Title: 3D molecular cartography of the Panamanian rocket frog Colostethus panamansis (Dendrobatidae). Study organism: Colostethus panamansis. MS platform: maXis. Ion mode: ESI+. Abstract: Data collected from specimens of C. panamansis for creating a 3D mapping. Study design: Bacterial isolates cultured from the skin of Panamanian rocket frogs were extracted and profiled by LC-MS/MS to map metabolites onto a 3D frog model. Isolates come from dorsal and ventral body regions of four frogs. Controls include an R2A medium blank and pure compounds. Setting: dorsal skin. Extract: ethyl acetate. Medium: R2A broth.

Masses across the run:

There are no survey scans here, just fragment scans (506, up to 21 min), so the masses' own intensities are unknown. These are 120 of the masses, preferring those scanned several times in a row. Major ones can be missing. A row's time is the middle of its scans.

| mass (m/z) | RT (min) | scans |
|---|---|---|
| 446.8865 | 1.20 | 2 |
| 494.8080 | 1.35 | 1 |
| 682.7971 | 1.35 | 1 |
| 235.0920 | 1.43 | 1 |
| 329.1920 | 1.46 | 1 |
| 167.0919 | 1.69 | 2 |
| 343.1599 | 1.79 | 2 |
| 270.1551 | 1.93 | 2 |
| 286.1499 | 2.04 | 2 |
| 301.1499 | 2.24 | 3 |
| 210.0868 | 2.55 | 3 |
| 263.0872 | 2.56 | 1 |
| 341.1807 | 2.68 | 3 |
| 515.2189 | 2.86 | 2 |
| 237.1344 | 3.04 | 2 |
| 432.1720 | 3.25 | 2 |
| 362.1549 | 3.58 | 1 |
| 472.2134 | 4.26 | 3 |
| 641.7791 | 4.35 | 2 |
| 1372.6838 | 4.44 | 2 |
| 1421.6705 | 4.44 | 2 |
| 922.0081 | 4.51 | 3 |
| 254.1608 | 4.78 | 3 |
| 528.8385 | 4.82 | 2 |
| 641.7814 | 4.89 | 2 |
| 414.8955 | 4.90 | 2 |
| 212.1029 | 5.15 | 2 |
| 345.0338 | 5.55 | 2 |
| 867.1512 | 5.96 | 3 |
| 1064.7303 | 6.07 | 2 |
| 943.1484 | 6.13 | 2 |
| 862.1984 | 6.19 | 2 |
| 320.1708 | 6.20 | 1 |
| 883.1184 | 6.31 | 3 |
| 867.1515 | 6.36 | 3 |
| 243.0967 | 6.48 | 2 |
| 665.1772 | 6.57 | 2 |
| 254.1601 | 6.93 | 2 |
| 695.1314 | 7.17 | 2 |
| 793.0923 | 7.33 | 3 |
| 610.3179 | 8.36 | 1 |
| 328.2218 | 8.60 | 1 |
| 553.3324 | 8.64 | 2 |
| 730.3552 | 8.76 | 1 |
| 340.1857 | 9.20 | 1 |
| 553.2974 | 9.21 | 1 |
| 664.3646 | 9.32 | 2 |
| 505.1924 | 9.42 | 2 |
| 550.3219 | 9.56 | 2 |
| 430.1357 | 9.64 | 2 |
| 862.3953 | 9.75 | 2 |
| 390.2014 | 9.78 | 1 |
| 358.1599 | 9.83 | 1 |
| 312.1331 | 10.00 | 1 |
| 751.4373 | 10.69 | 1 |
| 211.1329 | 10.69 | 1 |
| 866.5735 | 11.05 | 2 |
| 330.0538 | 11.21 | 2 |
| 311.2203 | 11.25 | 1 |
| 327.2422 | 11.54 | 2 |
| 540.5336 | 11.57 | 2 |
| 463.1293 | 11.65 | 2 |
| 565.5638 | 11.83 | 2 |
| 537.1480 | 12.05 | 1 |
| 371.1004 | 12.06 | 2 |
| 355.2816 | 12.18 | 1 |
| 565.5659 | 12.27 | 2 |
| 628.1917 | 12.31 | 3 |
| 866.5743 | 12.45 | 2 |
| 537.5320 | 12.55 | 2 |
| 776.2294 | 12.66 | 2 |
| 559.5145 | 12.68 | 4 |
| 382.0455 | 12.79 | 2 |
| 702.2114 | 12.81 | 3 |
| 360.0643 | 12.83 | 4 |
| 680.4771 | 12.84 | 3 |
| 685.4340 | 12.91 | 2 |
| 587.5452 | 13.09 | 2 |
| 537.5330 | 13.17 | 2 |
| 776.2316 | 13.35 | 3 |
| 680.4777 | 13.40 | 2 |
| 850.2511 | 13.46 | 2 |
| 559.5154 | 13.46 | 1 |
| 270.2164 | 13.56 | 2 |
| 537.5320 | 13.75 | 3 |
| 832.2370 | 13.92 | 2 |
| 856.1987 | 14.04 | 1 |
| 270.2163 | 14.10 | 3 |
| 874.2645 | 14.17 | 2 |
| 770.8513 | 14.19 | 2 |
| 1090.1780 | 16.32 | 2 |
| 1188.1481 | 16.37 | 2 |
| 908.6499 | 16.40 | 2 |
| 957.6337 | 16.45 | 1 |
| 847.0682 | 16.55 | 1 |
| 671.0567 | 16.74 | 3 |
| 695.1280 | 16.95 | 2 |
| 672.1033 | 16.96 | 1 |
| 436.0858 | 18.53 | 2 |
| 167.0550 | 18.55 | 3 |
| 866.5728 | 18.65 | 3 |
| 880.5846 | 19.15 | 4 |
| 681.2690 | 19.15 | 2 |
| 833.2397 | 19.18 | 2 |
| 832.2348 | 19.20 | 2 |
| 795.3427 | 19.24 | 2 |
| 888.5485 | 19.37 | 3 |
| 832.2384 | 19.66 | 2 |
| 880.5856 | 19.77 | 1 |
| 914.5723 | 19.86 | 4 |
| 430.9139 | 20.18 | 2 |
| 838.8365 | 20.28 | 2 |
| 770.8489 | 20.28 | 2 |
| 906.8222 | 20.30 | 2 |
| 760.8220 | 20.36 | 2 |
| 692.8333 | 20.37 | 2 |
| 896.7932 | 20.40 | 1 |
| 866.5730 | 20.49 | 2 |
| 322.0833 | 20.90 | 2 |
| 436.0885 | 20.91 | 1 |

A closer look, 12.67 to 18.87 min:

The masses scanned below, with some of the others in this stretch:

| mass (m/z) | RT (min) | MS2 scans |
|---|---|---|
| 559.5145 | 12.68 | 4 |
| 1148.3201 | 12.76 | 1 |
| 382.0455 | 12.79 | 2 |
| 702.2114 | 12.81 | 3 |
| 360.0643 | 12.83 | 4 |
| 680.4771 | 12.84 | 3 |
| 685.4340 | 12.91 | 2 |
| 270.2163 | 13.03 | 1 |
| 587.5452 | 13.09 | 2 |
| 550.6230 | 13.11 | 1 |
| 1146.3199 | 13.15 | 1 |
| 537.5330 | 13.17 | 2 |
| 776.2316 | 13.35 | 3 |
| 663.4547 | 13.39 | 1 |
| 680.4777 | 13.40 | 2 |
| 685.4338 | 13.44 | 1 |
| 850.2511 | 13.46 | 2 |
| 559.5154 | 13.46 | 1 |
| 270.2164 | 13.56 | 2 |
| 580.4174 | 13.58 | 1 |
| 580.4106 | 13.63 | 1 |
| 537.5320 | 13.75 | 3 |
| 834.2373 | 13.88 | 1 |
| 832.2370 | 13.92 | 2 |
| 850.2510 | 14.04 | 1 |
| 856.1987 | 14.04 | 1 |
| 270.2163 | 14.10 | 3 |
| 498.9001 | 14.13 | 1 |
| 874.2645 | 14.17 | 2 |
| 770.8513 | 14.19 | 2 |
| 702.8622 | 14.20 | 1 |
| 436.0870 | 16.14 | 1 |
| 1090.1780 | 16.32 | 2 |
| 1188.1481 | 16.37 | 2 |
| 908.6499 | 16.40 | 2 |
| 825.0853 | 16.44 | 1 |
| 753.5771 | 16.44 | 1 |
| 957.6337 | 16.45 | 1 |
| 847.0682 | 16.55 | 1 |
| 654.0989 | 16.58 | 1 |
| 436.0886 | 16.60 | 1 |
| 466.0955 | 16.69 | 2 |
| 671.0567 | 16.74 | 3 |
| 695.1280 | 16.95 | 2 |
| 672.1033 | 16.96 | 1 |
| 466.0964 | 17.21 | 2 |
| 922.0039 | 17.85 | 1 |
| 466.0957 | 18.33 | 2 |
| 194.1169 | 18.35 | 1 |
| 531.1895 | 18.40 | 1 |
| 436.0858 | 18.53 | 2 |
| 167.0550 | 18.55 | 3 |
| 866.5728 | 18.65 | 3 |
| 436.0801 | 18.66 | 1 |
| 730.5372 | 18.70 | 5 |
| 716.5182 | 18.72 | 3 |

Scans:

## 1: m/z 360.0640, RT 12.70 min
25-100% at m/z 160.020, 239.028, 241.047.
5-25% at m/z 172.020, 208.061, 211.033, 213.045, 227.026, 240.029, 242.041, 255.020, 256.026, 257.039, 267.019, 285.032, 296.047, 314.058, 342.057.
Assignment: Ion C16H14N3O5S+, likely [M+H]+ of C16H13N3O5S; structure open. Estimated probability 0.95. Likely class: Carboxylic acids and derivatives.
Chance of each structure for C16H13N3O5S [M+H]+:
Indolokine A8, O=C(O)CNC(=O)C1=NC(C(=O)O)=C(c2c[nH]c3ccccc23)SC1, p=0.49
none of these, p=0.51
Fragment ions:
m/z 342.057 C16H12N3O4S+
m/z 314.058 C15H12N3O3S+
m/z 296.047 C15H10N3O2S+
m/z 285.032 C14H9N2O3S+
m/z 257.039 C13H9N2O2S+
m/z 242.041 C12H8N3OS+
m/z 241.047 C14H9O4+
m/z 239.028 C13H7N2OS+
m/z 208.061 C10H10NO4+
m/z 172.020 C10H6NS+
m/z 160.020 C9H6NS+

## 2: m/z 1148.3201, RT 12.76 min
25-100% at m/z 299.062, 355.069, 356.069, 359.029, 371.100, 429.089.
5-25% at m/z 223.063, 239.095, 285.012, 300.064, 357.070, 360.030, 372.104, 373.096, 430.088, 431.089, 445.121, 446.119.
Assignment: Reads as siloxane background ion. Estimated probability 0.95.

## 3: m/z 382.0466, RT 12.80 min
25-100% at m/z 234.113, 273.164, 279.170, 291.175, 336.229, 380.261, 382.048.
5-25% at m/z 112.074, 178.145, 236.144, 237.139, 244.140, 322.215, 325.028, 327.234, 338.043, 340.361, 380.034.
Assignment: Elutes with scan 1, and together they fit one molecule, C16H13N3O5S, as [M+H]+ there and [M+Na]+ here. That would make the ion C16H13N3NaO5S+.

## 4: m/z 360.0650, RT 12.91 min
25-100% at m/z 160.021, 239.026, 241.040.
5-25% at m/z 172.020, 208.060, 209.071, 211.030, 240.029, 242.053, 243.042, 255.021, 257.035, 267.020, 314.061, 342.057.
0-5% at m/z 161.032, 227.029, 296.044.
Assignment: Ion C16H14N3O5S+, likely [M+H]+ of C16H13N3O5S; structure open. Estimated probability 0.95. Likely class: Carboxylic acids and derivatives.
Chance of each structure for C16H13N3O5S [M+H]+:
Indolokine A8, O=C(O)CNC(=O)C1=NC(C(=O)O)=C(c2c[nH]c3ccccc23)SC1, p=0.49
none of these, p=0.51
Fragment ions:
m/z 342.057 C16H12N3O4S+
m/z 314.061 C15H12N3O3S+
m/z 239.026 C13H7N2OS+
m/z 227.029 C12H7N2OS+
m/z 209.071 C13H9N2O+
m/z 208.060 C10H10NO4+
m/z 160.021 C9H6NS+

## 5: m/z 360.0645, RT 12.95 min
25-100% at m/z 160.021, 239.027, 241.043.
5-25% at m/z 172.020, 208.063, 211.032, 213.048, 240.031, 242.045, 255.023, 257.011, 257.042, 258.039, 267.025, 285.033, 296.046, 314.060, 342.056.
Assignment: Ion C16H14N3O5S+, likely [M+H]+ of C16H13N3O5S; structure open. Estimated probability 0.96. Likely class: Carboxylic acids and derivatives.
Chance of each structure for C16H13N3O5S [M+H]+:
Indolokine A8, O=C(O)CNC(=O)C1=NC(C(=O)O)=C(c2c[nH]c3ccccc23)SC1, p=0.49
none of these, p=0.51
Fragment ions:
m/z 342.056 C16H12N3O4S+
m/z 314.060 C15H12N3O3S+
m/z 285.033 C14H9N2O3S+
m/z 258.039 C13H8NO5+
m/z 257.042 C14H9O5+
m/z 255.023 C13H7N2O2S+
m/z 241.043 C13H9N2OS+
m/z 239.027 C13H7N2OS+
m/z 211.032 C12H7N2S+
m/z 160.021 C9H6NS+

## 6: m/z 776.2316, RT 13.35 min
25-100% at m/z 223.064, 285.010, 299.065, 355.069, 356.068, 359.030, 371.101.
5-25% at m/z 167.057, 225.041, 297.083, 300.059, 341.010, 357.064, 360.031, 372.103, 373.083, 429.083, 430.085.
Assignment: Reads as siloxane background ion. Estimated probability 0.95.

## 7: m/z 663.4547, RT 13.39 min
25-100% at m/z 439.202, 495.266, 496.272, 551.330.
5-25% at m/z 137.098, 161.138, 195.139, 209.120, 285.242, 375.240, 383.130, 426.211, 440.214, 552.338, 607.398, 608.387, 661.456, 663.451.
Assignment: [M+H]+ of C42H63O4P; a weak lead is Tris(2,4-di-tert-butylphenyl)phosphate, CC(C)(C)c1ccc(OP(=O)(Oc2ccc(C(C)(C)C)cc2C(C)(C)C)Oc2ccc(C(C)(C)C)cc2C(C)(C)C)c(C(C)(C)C)c1 or something close to it. This scan alone may not settle the call. Estimated probability 0.53.
Chance of each structure for C42H63O4P [M+H]+:
Tris(2,4-di-tert-butylphenyl)phosphate, CC(C)(C)c1ccc(OP(=O)(Oc2ccc(C(C)(C)C)cc2C(C)(C)C)Oc2ccc(C(C)(C)C)cc2C(C)(C)C)c(C(C)(C)C)c1, p=0.38
none of these, p=0.62
Fragment ions:
m/z 663.451 precursor
m/z 607.398 C38H56O4P+
m/z 551.330 C34H48O4P+
m/z 495.266 C30H40O4P+
m/z 439.202 C26H32O4P+

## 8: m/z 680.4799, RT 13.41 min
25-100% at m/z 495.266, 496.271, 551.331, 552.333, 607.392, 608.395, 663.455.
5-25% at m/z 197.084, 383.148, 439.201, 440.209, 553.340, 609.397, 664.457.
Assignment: Elutes with scan 7, and together they fit one molecule, C42H63O4P, as [M+H]+ there and [M+NH4]+ here. Likely Tris(2,4-di-tert-butylphenyl)phosphate, CC(C)(C)c1ccc(OP(=O)(Oc2ccc(C(C)(C)C)cc2C(C)(C)C)Oc2ccc(C(C)(C)C)cc2C(C)(C)C)c(C(C)(C)C)c1 (C42H63O4P, [M+NH4]+). Estimated probability 0.74.
Chance of each structure for C42H63O4P [M+NH4]+:
Tris(2,4-di-tert-butylphenyl)phosphate, CC(C)(C)c1ccc(OP(=O)(Oc2ccc(C(C)(C)C)cc2C(C)(C)C)Oc2ccc(C(C)(C)C)cc2C(C)(C)C)c(C(C)(C)C)c1, p=0.74
none of these, p=0.26
Fragment ions:
m/z 663.455 C42H64O4P+
m/z 607.392 C38H56O4P+
m/z 553.340 C34H50O4P+
m/z 551.331 C34H48O4P+
m/z 495.266 C30H40O4P+
m/z 439.201 C26H32O4P+

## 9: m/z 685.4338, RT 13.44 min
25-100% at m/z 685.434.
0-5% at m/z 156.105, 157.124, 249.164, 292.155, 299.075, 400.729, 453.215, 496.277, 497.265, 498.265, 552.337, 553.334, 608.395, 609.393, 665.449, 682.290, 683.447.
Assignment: Appears at about the same time as scan 8, and together they fit one molecule, C42H63O4P, as [M+NH4]+ there and [M+Na]+ here. So this ion is probably C42H63NaO4P+.

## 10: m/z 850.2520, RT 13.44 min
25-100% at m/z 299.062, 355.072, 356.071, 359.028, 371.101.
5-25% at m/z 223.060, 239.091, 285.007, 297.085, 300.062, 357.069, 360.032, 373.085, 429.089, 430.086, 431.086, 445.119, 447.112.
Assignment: Reads as siloxane background ion. Estimated probability 0.95.

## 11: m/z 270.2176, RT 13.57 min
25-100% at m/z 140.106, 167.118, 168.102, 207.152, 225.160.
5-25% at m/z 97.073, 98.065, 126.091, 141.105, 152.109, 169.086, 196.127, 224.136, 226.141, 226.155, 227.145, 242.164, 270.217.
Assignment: Ion formula probably C14H28N3O2+. Estimated probability 0.86.
Fragment ions:
m/z 270.217 precursor
m/z 226.155 C11H20N3O2+
m/z 225.160 C12H21N2O2+
m/z 207.152 C12H19N2O+
m/z 168.102 C9H14NO2+
m/z 167.118 C9H15N2O+
m/z 152.109 C9H14NO+
m/z 140.106 C8H14NO+
m/z 126.091 C7H12NO+

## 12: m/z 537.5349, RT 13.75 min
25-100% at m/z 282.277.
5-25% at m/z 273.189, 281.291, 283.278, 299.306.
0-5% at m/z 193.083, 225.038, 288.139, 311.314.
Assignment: Ion C34H69N2O2+, likely [M+H]+ of C34H68N2O2; structure open. Estimated probability 0.83. Likely class: Fatty Acyls.
Chance of each structure for C34H68N2O2 [M+H]+:
N-[2-(hexadecanoylamino)ethyl]hexadecanamide, CCCCCCCCCCCCCCCC(=O)NCCNC(=O)CCCCCCCCCCCCCCC, p=0.51
none of these, p=0.49
Fragment ions:
m/z 299.306 C18H39N2O+
m/z 283.278 C17H35N2O+
m/z 282.277 C18H36NO+

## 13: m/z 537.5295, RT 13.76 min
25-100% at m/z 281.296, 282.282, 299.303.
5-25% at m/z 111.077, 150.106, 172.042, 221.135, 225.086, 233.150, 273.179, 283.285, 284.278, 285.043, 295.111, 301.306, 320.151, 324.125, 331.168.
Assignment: [M+H]+ of C34H68N2O2; a weak lead is N-[2-(hexadecanoylamino)ethyl]hexadecanamide, CCCCCCCCCCCCCCCC(=O)NCCNC(=O)CCCCCCCCCCCCCCC or something close to it. This scan alone may not settle the call. Estimated probability 0.63.
Fragment ions:
m/z 299.303 C18H39N2O+
m/z 282.282 C18H36NO+
m/z 281.296 C18H37N2+

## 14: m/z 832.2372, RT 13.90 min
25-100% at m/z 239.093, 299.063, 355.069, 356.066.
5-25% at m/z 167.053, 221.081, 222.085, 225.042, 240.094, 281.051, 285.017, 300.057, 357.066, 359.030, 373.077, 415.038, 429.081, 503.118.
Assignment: Reads as siloxane background ion. Estimated probability 0.95.

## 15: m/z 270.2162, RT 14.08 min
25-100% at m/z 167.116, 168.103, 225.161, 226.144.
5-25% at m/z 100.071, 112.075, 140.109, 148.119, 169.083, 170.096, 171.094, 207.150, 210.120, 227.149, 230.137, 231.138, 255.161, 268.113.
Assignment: Ion formula probably C14H28N3O2+. Estimated probability 0.86.
Fragment ions:
m/z 225.161 C12H21N2O2+
m/z 207.150 C12H19N2O+
m/z 168.103 C9H14NO2+
m/z 167.116 C9H15N2O+
m/z 140.109 C8H14NO+
m/z 112.075 C6H10NO+

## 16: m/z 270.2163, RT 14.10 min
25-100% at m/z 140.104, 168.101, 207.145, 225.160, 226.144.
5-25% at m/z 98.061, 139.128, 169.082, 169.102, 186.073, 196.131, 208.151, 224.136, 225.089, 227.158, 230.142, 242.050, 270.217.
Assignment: Ion formula probably C14H28N3O2+. This scan alone may not settle the call.

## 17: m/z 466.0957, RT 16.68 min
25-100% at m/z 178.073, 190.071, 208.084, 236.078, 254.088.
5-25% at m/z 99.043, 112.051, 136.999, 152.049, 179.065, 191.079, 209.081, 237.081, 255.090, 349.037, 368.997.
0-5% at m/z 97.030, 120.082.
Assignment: Ion C14H21N5O11P+, likely [M+H]+ of C14H20N5O11P; structure open. Estimated probability 0.83. Likely class: Purine nucleotides.
Chance of each structure for C14H20N5O11P [M+H]+:
O=C(O)C(CCO)Nc1nc2c(ncn2C2OC(COP(=O)(O)O)C(O)C2O)c(=O)[nH]1, p=0.20
CC(Nc1nc2c(ncn2C2OC(COP(=O)(O)O)C(O)C2O)c(=O)[nH]1)C(O)C(=O)O (in silico), p=0.07
none of these, p=0.73
Fragment ions:
m/z 191.079 C5H11N4O4+
m/z 179.065 C5H11N2O5+
m/z 120.082 C8H10N+
m/z 99.043 C5H7O2+
m/z 97.030 C5H5O2+

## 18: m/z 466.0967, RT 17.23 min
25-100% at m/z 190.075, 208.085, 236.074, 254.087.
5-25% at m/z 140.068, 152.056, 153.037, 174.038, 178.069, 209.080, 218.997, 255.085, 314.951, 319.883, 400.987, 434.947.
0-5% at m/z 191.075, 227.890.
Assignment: Ion C14H21N5O11P+, likely [M+H]+ of C14H20N5O11P; structure open. Estimated probability 0.84. Likely class: Purine nucleotides.
Chance of each structure for C14H20N5O11P [M+H]+:
O=C(O)C(CCO)Nc1nc2c(ncn2C2OC(COP(=O)(O)O)C(O)C2O)c(=O)[nH]1, p=0.20
CC(Nc1nc2c(ncn2C2OC(COP(=O)(O)O)C(O)C2O)c(=O)[nH]1)C(O)C(=O)O (in silico), p=0.07
none of these, p=0.73

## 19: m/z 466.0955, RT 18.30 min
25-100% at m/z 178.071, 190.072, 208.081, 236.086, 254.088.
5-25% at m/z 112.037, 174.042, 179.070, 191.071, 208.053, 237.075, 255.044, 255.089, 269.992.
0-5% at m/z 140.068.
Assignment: Ion C14H21N5O11P+, likely [M+H]+ of C14H20N5O11P; structure open. This scan alone may not settle the call. Estimated probability 0.80.
Chance of each structure for C14H20N5O11P [M+H]+:
O=C(O)C(CCO)Nc1nc2c(ncn2C2OC(COP(=O)(O)O)C(O)C2O)c(=O)[nH]1, p=0.14
CC(Nc1nc2c(ncn2C2OC(COP(=O)(O)O)C(O)C2O)c(=O)[nH]1)C(O)C(=O)O (in silico), p=0.05
none of these, p=0.81

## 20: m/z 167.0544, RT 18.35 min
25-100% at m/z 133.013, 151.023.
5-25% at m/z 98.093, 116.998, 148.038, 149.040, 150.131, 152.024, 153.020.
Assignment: Ion C5H11O6+, likely [M+H]+ of C5H10O6; structure open. This scan alone may not settle the call. Estimated probability 0.72.
Fragment ions:
m/z 151.023 C4H7O6+
m/z 133.013 C4H5O5+

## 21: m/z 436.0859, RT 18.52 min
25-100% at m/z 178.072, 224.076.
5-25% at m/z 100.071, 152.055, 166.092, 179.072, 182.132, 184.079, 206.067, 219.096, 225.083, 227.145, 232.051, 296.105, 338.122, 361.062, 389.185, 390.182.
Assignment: [M+H]+ of C13H18N5O10P; probably CC(Nc1nc2c(ncn2C2OC(COP(=O)(O)O)C(O)C2O)c(=O)[nH]1)C(=O)O or a near isomer. Estimated probability 0.75. Likely class: Purine nucleotides.
Chance of each structure for C13H18N5O10P [M+H]+:
CC(Nc1nc2c(ncn2C2OC(COP(=O)(O)O)C(O)C2O)c(=O)[nH]1)C(=O)O, p=0.43
CC(Nc1nc2c(ncn2C2OC(COP(=O)(O)O)C(O)C2O)c(=O)[nH]1)OC=O, p=0.08
O=C(O)CCNc1nc2c(ncn2C2OC(COP(=O)(O)O)C(O)C2O)c(=O)[nH]1, p=0.07
CC(O)C(=O)Nc1nc2c(ncn2C2OC(COP(=O)(O)O)C(O)C2O)c(=O)[nH]1, p=0.07
CC(=O)C(O)Nc1nc2c(ncn2C2OC(COP(=O)(O)O)C(O)C2O)c(=O)[nH]1, p=0.06
none of these, p=0.29
Fragment ions:
m/z 225.083 C5H13N4O6+
m/z 219.096 C8H15N2O5+

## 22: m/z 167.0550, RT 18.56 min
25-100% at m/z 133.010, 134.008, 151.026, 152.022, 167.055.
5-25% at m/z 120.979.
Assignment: Ion formula probably C5H11O6+. This scan alone may not settle the call. Some main peaks are unassigned, so the spectrum may be mixed.

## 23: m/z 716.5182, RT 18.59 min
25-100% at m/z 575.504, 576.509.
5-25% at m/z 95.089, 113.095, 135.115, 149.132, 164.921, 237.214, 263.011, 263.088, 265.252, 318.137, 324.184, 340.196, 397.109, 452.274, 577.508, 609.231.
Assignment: Likely the lipid PE 34:2 (C39H74NO8P, [M+H]+). Estimated probability 0.79.
Fragment ions:
m/z 575.504 C37H67O4+
m/z 452.274 C21H43NO7P+
m/z 265.252 C18H33O+
m/z 149.132 C11H17+
m/z 113.095 C7H13O+

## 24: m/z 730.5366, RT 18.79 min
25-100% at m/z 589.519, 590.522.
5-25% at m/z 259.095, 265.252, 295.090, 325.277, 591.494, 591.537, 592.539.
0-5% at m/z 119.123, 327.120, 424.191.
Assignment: [M+H]+ of PE 35:2, C40H76NO8P (rule-based lipid annotation).
Fragment ions:
m/z 591.537 C38H71O4+
m/z 589.519 C38H69O4+
m/z 265.252 C18H33O+

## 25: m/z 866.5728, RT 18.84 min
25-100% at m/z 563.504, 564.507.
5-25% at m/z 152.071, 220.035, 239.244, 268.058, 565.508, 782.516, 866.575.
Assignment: Ion formula probably C44H85NO13P+. Estimated probability 0.66.
Fragment ions:
m/z 866.575 precursor
m/z 782.516 C39H77NO12P+
m/z 564.507 C32H71NO4P+
m/z 563.504 C36H67O4+
m/z 220.035 C7H11NO5P+
m/z 152.071 C8H10NO2+

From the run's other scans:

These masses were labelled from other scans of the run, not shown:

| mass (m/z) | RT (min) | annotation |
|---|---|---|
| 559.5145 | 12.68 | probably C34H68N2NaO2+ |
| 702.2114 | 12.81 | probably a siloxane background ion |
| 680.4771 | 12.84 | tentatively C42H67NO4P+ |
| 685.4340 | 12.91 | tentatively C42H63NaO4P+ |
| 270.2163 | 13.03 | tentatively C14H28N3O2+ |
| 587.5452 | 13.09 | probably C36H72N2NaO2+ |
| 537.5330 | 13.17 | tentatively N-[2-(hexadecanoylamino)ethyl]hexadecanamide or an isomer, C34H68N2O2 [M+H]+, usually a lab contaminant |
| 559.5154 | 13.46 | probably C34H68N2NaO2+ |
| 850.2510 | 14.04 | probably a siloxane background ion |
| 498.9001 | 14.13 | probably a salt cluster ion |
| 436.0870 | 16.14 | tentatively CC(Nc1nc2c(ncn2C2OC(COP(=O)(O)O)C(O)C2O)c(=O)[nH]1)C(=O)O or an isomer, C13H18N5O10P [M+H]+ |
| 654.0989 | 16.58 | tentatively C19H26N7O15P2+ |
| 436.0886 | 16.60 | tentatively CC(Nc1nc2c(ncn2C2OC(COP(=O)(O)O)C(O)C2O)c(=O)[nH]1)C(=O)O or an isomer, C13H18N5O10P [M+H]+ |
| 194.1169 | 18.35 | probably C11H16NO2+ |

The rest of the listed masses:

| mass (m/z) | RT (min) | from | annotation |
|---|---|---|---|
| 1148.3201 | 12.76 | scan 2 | probably a siloxane background ion |
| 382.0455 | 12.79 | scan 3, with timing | probably [M+Na]+ of the molecule that gives 360.0643 (C16H13N3O5S) |
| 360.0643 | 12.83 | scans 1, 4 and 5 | probably C16H13N3O5S [M+H]+ |
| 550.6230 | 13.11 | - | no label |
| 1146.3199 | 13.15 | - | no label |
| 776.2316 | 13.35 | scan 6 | probably a siloxane background ion |
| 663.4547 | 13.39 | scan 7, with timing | probably [M+H]+ of the molecule that gives 680.4777 (likely Tris(2,4-di-tert-butylphenyl)phosphate), usually a lab contaminant |
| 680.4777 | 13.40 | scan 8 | likely Tris(2,4-di-tert-butylphenyl)phosphate, C42H63O4P [M+NH4]+, usually a lab contaminant |
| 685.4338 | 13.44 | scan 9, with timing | probably [M+Na]+ of the molecule that gives 680.4777 (likely Tris(2,4-di-tert-butylphenyl)phosphate), usually a lab contaminant |
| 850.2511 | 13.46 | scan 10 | probably a siloxane background ion |
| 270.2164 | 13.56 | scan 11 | tentatively C14H28N3O2+ |
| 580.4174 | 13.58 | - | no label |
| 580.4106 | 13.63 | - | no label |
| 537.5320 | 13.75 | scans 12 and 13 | tentatively N-[2-(hexadecanoylamino)ethyl]hexadecanamide or an isomer, C34H68N2O2 [M+H]+, usually a lab contaminant |
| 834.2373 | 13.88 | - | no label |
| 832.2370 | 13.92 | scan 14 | probably a siloxane background ion |
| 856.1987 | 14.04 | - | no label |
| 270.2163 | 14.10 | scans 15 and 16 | tentatively C14H28N3O2+ |
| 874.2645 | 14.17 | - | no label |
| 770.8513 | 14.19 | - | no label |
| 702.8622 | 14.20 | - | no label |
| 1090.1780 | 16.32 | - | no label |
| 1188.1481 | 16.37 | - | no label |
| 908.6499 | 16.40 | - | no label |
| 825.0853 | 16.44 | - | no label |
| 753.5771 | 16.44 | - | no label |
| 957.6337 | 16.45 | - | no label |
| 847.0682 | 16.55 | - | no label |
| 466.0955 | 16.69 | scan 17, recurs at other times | probably C14H20N5O11P [M+H]+ (perhaps background, or a peak's tail) |
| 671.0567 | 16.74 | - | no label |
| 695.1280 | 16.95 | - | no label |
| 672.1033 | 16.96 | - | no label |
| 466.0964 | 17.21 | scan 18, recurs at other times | probably C14H20N5O11P [M+H]+ (perhaps background, or a peak's tail) |
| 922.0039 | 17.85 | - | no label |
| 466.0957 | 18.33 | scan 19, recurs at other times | probably C14H20N5O11P [M+H]+ (perhaps background, or a peak's tail) |
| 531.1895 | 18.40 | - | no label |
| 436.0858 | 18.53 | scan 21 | likely CC(Nc1nc2c(ncn2C2OC(COP(=O)(O)O)C(O)C2O)c(=O)[nH]1)C(=O)O or an isomer, C13H18N5O10P [M+H]+ |
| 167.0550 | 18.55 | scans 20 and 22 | probably C5H10O6 [M+H]+ |
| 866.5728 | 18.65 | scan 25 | tentatively C44H85NO13P+ |
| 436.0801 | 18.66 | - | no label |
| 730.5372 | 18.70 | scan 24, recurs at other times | PE 35:2, C40H76NO8P [M+H]+ (perhaps background, or a peak's tail) |
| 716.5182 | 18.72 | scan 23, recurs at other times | likely PE 34:2, C39H74NO8P [M+H]+ (perhaps background, or a peak's tail) |

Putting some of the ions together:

- At 12.83 min, 2 masses probably come from one molecule, C16H13N3O5S: 360.0643 [M+H]+ and 382.0455 [M+Na]+.
- At 13.40 min, 3 masses probably come from one molecule, likely Tris(2,4-di-tert-butylphenyl)phosphate (C42H63O4P), usually a lab contaminant: 680.4777 [M+NH4]+, 663.4547 [M+H]+ and 685.4338 [M+Na]+.